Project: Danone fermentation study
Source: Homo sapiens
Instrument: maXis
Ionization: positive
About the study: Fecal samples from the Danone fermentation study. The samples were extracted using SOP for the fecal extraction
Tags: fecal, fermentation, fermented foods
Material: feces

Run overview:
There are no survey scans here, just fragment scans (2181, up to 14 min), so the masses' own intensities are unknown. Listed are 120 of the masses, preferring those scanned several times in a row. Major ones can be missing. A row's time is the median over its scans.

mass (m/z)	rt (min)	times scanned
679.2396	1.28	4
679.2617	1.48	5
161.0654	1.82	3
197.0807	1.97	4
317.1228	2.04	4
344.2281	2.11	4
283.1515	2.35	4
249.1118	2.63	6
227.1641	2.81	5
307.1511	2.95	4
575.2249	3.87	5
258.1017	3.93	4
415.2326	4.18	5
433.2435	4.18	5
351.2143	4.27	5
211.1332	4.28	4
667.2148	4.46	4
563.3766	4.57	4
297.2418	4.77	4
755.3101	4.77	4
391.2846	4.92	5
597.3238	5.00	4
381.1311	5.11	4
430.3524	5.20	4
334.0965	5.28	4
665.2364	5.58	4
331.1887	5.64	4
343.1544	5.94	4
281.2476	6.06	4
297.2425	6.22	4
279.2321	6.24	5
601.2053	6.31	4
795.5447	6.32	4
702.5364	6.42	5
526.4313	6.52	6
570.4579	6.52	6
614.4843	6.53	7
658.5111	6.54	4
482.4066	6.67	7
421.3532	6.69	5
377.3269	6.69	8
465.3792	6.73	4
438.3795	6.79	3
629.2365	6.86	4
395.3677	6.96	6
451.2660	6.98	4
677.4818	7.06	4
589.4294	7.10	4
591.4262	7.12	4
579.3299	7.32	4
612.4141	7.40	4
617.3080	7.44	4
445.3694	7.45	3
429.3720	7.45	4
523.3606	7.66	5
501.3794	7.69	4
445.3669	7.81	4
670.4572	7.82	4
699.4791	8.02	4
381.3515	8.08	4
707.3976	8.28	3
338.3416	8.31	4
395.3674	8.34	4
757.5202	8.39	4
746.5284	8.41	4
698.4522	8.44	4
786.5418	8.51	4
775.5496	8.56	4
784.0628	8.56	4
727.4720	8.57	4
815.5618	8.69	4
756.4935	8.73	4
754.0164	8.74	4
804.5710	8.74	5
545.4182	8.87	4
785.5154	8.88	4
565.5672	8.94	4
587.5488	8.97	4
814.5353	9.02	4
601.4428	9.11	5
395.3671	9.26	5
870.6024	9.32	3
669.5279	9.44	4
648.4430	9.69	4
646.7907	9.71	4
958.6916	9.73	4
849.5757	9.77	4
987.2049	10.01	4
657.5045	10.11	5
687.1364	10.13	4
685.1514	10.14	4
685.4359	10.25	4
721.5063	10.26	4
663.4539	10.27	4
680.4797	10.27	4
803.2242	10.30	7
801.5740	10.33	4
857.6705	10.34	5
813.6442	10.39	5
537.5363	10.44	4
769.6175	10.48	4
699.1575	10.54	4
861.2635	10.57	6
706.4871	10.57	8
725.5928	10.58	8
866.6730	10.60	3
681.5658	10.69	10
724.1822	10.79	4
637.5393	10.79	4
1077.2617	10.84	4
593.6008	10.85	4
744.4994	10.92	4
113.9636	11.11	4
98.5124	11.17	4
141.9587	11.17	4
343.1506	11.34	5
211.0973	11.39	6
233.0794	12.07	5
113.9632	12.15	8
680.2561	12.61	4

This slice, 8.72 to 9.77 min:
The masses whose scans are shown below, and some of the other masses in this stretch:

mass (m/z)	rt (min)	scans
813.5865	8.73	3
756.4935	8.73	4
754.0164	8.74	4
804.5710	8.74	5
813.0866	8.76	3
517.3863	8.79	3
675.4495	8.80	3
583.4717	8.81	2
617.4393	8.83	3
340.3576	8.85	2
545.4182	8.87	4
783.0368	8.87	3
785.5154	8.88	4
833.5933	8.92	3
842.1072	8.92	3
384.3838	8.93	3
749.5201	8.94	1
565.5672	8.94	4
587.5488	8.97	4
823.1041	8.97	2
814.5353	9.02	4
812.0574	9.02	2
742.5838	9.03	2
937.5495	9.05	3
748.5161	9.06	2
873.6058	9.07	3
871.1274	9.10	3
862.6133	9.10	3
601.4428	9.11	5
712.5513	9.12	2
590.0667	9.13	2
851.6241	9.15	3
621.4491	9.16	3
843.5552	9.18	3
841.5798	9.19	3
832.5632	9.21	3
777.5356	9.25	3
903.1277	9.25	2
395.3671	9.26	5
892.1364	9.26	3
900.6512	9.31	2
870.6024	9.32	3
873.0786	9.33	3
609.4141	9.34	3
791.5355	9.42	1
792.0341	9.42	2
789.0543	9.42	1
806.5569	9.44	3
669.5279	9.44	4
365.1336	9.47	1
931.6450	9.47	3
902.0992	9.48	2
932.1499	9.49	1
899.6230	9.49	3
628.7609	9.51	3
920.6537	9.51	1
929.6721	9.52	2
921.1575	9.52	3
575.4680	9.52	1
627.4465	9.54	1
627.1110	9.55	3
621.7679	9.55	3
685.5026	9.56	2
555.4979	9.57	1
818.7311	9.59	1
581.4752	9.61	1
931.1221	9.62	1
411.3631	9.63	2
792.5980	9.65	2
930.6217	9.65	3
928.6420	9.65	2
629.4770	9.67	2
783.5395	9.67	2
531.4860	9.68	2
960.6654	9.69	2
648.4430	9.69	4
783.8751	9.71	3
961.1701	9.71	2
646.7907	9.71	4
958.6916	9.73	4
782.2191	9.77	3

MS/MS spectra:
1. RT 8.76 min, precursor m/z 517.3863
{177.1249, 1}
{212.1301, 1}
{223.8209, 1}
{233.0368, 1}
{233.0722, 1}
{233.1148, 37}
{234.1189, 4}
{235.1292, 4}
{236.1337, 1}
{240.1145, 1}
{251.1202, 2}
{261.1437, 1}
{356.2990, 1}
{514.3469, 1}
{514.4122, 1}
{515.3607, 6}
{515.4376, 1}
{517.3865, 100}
Best ion formula, uncertain: C30H54NaO5+. Another ion of the same compound would help confirm this.
Peaks:
  517.3865 = C30H54NaO5+ (precursor)
  235.1292 = C12H20NaO3+
  233.1148 = C12H18NaO3+

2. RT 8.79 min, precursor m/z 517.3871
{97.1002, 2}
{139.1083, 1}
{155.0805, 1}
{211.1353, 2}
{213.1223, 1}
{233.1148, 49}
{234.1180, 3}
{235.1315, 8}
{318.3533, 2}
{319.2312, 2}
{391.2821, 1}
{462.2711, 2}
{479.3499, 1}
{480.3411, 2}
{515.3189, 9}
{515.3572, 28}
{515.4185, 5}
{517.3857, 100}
Ion C30H54NaO5+, likely [M+Na]+ of C30H54O5; structure open. A better scan would help confirm this.
Peaks:
  517.3857 = C30H54NaO5+ (precursor)
  233.1148 = C12H18NaO3+

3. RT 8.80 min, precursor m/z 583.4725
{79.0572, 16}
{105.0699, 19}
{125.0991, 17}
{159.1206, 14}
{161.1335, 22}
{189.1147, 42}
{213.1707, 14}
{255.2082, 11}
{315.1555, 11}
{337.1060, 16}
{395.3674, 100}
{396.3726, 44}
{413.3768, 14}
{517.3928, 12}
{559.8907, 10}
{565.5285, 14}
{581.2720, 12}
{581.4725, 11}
Best ion formula, uncertain: C38H63O4+.

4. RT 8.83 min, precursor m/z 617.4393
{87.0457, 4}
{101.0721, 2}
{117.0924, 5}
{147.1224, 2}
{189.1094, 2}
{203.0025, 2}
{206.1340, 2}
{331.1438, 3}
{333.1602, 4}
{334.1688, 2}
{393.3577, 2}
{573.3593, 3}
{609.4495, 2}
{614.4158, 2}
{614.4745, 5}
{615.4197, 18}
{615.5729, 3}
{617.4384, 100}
Best ion formula, uncertain: C35H62NaO7+.

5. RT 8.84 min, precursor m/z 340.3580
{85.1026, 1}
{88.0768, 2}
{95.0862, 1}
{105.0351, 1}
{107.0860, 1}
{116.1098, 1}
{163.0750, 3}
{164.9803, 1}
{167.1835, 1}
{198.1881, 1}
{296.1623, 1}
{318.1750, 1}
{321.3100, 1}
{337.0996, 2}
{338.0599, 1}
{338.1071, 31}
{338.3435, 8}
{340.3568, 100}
Best ion formula, uncertain: C22H46NO+. The call may need more than this one scan.

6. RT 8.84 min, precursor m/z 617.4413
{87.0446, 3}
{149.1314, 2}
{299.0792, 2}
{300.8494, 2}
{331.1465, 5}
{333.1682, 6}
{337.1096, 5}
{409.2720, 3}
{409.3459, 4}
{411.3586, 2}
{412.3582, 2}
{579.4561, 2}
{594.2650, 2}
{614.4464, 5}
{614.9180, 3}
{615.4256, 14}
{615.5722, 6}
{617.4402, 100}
Best ion formula, uncertain: C35H62NaO7+. A better scan would help confirm this.

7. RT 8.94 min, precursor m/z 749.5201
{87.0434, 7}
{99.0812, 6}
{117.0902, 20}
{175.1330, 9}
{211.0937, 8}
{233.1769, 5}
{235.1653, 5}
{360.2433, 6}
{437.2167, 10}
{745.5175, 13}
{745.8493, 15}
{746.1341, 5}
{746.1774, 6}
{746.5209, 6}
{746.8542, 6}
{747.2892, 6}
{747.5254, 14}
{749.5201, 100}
By mass alone: 99.0812 C6H11O+, 87.0434 C4H7O2+.

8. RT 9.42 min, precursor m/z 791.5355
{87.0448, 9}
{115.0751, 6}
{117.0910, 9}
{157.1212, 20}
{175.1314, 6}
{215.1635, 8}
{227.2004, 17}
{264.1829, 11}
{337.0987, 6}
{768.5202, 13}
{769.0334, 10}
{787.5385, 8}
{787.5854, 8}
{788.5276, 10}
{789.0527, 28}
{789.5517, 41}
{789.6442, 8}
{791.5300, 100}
By mass alone: 117.0910 C6H13O2+, 87.0448 C4H7O2+.

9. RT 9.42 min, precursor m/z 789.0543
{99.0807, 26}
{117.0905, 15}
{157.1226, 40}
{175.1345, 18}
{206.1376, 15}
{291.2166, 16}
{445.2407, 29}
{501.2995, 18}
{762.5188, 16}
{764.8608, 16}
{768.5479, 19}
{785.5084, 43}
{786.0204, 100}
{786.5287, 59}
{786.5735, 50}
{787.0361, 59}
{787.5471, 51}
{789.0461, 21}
By mass alone: 157.1226 C9H17O2+, 99.0807 C6H11O+.

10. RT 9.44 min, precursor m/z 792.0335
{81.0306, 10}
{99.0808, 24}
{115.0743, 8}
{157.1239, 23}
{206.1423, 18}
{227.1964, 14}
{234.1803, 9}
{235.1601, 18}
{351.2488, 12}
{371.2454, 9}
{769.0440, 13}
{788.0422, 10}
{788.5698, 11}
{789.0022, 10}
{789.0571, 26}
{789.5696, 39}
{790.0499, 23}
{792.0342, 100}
By mass alone: 99.0808 C6H11O+.

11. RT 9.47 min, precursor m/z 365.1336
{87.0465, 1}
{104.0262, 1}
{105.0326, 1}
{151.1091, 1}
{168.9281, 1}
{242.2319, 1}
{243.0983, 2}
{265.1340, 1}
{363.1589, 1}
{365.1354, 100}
Best ion formula, uncertain: C20H22NaO5+. A better scan would help confirm this.

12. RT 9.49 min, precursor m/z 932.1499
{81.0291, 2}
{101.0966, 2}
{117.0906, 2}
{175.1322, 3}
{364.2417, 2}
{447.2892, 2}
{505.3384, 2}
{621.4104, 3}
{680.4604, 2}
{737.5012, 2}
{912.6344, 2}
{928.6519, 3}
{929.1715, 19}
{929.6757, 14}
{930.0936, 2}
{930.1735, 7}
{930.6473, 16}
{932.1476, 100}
By mass alone: 101.0966 C6H13O+.

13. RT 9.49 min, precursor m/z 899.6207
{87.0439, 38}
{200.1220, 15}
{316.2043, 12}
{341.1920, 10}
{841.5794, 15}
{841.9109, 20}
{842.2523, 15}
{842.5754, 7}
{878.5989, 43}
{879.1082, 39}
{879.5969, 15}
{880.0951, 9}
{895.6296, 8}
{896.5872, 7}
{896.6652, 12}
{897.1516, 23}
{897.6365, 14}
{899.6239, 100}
By mass alone: 87.0439 C4H7O2+.

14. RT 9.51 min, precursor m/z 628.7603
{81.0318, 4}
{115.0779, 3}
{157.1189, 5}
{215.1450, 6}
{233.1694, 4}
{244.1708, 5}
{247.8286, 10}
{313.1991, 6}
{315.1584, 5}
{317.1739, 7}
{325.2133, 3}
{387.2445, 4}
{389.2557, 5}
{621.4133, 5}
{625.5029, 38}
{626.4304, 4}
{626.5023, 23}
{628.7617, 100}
Reads as inorganic or metal-containing ion.

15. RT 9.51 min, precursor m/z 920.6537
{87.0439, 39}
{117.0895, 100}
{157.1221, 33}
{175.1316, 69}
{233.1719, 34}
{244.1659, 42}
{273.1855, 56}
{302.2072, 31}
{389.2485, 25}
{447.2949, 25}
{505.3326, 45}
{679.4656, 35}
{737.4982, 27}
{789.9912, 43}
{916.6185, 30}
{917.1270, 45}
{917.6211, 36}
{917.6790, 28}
By mass alone: 87.0439 C4H7O2+.

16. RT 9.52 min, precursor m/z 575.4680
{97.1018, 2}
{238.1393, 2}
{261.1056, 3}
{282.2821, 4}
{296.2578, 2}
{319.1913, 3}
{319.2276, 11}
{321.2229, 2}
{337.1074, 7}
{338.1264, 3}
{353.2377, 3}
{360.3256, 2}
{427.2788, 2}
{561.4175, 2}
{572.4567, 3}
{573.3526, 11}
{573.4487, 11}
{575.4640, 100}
Best ion formula, uncertain: C36H63O5+.

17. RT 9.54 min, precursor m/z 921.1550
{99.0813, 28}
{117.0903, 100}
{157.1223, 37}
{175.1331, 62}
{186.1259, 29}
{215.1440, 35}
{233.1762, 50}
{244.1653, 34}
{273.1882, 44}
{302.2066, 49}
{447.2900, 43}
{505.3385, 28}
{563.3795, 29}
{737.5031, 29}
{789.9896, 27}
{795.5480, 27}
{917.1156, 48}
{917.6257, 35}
By mass alone: 157.1223 C9H17O2+, 99.0813 C6H11O+.

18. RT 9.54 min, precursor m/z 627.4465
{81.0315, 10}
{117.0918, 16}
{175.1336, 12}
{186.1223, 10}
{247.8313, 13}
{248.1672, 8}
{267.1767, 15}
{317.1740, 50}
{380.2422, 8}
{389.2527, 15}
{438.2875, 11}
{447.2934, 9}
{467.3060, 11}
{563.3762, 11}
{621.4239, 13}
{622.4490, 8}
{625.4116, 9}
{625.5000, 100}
By mass alone: 117.0918 C6H13O2+.

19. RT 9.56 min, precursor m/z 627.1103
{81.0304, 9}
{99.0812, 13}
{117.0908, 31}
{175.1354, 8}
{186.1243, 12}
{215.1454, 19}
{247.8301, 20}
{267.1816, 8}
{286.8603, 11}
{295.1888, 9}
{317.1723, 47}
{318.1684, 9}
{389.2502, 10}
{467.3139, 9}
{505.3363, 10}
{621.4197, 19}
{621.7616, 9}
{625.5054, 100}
By mass alone: 99.0812 C6H11O+.

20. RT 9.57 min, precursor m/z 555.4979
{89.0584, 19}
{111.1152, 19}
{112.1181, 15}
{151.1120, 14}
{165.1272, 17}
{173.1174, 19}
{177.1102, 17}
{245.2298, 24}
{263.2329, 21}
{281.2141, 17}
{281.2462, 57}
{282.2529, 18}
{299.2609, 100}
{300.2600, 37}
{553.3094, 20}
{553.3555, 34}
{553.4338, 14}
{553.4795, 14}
Best ion formula, uncertain: C34H67O5+.

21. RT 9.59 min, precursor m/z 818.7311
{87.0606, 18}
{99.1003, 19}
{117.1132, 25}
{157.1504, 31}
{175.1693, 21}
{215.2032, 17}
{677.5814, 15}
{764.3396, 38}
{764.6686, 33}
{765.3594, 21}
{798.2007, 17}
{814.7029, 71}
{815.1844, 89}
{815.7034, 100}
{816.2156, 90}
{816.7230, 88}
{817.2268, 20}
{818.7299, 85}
By mass alone: 117.1132 C4H13N4+.

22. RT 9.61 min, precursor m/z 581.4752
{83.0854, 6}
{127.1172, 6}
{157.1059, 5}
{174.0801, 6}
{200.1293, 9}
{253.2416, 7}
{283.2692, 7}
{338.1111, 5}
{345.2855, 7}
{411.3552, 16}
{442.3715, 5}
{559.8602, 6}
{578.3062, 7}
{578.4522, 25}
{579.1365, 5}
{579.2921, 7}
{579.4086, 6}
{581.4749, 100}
By mass alone: 83.0854 C6H11+.

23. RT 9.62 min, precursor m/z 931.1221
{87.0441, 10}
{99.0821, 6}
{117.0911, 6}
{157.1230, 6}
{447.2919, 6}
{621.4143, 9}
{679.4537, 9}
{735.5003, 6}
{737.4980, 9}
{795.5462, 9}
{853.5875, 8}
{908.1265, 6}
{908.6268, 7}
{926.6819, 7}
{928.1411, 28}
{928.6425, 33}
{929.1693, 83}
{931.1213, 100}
By mass alone: 117.0911 C6H13O2+, 87.0441 C4H7O2+.

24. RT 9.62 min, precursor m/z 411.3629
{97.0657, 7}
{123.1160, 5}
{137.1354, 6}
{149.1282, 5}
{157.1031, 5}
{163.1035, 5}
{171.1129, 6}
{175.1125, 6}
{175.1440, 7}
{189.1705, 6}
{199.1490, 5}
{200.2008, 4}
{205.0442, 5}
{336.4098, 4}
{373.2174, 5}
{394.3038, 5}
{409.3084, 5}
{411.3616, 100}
Best ion formula, uncertain: C29H47O+. A better scan would help confirm this.

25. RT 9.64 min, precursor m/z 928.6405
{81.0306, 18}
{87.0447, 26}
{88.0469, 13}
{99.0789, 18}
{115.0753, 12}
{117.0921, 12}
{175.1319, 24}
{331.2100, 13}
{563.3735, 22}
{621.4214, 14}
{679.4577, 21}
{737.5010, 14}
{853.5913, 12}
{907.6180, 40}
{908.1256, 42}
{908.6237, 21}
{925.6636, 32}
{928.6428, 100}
By mass alone: 115.0753 C6H11O2+, 87.0447 C4H7O2+.

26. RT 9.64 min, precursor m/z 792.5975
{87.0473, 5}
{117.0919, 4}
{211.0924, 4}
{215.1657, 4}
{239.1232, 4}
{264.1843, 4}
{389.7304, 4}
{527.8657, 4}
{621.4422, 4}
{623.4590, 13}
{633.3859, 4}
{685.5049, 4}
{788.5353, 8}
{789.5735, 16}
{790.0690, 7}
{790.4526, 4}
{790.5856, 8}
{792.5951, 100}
Ion formula C44H83NNaO9+; adduct and structure open. Another ion of the same compound would help confirm this.

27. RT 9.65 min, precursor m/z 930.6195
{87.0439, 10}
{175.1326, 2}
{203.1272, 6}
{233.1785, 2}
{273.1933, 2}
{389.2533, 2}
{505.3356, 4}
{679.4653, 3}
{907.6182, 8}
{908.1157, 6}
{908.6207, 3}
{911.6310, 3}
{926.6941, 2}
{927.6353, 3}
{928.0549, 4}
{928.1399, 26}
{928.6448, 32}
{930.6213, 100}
By mass alone: 87.0439 C4H7O2+.

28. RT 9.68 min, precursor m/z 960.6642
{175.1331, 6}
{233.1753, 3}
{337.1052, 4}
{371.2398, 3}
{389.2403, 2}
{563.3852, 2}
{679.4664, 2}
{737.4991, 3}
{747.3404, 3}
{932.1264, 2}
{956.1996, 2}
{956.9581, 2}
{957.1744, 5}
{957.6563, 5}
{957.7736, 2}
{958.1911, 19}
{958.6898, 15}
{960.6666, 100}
Unknown.

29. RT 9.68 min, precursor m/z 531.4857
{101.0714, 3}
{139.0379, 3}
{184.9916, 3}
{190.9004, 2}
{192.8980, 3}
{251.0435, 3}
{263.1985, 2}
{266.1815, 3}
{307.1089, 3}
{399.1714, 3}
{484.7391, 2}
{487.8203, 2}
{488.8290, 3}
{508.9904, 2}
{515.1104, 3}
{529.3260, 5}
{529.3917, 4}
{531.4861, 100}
Ion formula C32H64N2NaO2+; adduct and structure open. Another ion of the same compound would help confirm this.

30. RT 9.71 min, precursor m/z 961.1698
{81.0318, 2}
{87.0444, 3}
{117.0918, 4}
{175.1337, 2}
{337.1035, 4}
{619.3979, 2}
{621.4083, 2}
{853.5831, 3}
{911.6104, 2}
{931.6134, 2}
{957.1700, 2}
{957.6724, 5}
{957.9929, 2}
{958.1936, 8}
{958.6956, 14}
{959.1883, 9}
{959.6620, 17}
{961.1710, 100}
By mass alone: 87.0444 C4H7O2+.

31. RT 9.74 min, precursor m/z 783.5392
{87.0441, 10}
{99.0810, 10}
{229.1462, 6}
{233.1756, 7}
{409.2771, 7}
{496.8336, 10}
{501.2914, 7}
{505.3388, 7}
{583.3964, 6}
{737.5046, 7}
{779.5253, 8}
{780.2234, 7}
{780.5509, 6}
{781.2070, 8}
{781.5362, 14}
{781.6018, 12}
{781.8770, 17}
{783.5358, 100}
By mass alone: 99.0810 C6H11O+, 87.0441 C4H7O2+.

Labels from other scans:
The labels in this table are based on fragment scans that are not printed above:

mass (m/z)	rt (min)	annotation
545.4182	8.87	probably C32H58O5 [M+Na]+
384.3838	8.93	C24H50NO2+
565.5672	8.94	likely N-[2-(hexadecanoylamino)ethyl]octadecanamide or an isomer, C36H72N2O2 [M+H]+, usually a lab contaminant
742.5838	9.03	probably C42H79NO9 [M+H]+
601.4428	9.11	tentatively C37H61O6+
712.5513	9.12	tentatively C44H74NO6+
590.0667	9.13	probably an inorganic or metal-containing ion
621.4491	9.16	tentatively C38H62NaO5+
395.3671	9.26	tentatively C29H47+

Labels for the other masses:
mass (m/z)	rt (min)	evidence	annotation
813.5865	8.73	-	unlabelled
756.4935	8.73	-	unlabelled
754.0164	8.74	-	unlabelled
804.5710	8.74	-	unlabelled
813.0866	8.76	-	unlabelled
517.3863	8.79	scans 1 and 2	probably C30H54O5 [M+Na]+
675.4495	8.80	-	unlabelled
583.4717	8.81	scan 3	tentatively C38H63O4+
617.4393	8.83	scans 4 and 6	tentatively C35H62NaO7+
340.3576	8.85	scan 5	tentatively C22H46NO+
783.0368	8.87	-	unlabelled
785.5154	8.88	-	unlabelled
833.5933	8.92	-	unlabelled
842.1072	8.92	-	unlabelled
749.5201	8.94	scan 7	unlabelled
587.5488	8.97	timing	probably [M+Na]+ of the molecule that gives 565.5672 (likely N-[2-(hexadecanoylamino)ethyl]octadecanamide or an isomer), usually a lab contaminant
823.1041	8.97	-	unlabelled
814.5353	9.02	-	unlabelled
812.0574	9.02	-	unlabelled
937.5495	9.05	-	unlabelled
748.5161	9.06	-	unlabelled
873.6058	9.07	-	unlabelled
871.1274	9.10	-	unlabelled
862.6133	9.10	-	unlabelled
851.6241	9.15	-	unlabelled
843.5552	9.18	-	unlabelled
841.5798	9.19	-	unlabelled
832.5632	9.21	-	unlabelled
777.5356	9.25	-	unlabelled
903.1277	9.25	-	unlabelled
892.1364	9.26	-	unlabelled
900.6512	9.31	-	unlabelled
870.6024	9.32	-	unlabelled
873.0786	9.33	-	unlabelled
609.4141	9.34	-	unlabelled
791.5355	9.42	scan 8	unlabelled
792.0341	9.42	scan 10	unlabelled
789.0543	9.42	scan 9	unlabelled
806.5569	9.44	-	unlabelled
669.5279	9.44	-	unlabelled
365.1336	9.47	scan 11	tentatively C20H22NaO5+
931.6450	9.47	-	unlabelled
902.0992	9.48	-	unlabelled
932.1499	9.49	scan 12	unlabelled
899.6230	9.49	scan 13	unlabelled
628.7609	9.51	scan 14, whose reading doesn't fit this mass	unlabelled
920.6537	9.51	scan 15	unlabelled
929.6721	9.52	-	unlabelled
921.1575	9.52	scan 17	unlabelled
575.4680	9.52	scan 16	tentatively C36H63O5+
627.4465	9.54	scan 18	unlabelled
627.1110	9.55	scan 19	unlabelled
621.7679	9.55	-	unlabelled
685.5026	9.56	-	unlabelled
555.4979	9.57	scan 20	tentatively C34H67O5+
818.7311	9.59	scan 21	unlabelled
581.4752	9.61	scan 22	unlabelled
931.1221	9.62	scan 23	unlabelled
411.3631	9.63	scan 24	tentatively C29H47O+
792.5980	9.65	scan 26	probably C44H83NNaO9+
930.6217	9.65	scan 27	unlabelled
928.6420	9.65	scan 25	unlabelled
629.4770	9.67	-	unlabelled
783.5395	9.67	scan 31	unlabelled
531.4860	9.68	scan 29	probably C32H64N2NaO2+
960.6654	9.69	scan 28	unlabelled
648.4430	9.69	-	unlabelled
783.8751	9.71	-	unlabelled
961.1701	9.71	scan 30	unlabelled
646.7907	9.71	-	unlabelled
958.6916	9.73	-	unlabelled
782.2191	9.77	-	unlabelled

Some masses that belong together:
- At 8.94 min, 2 masses probably come from one molecule, likely N-[2-(hexadecanoylamino)ethyl]octadecanamide or an isomer (C36H72N2O2), usually a lab contaminant: 565.5672 [M+H]+ and 587.5488 [M+Na]+.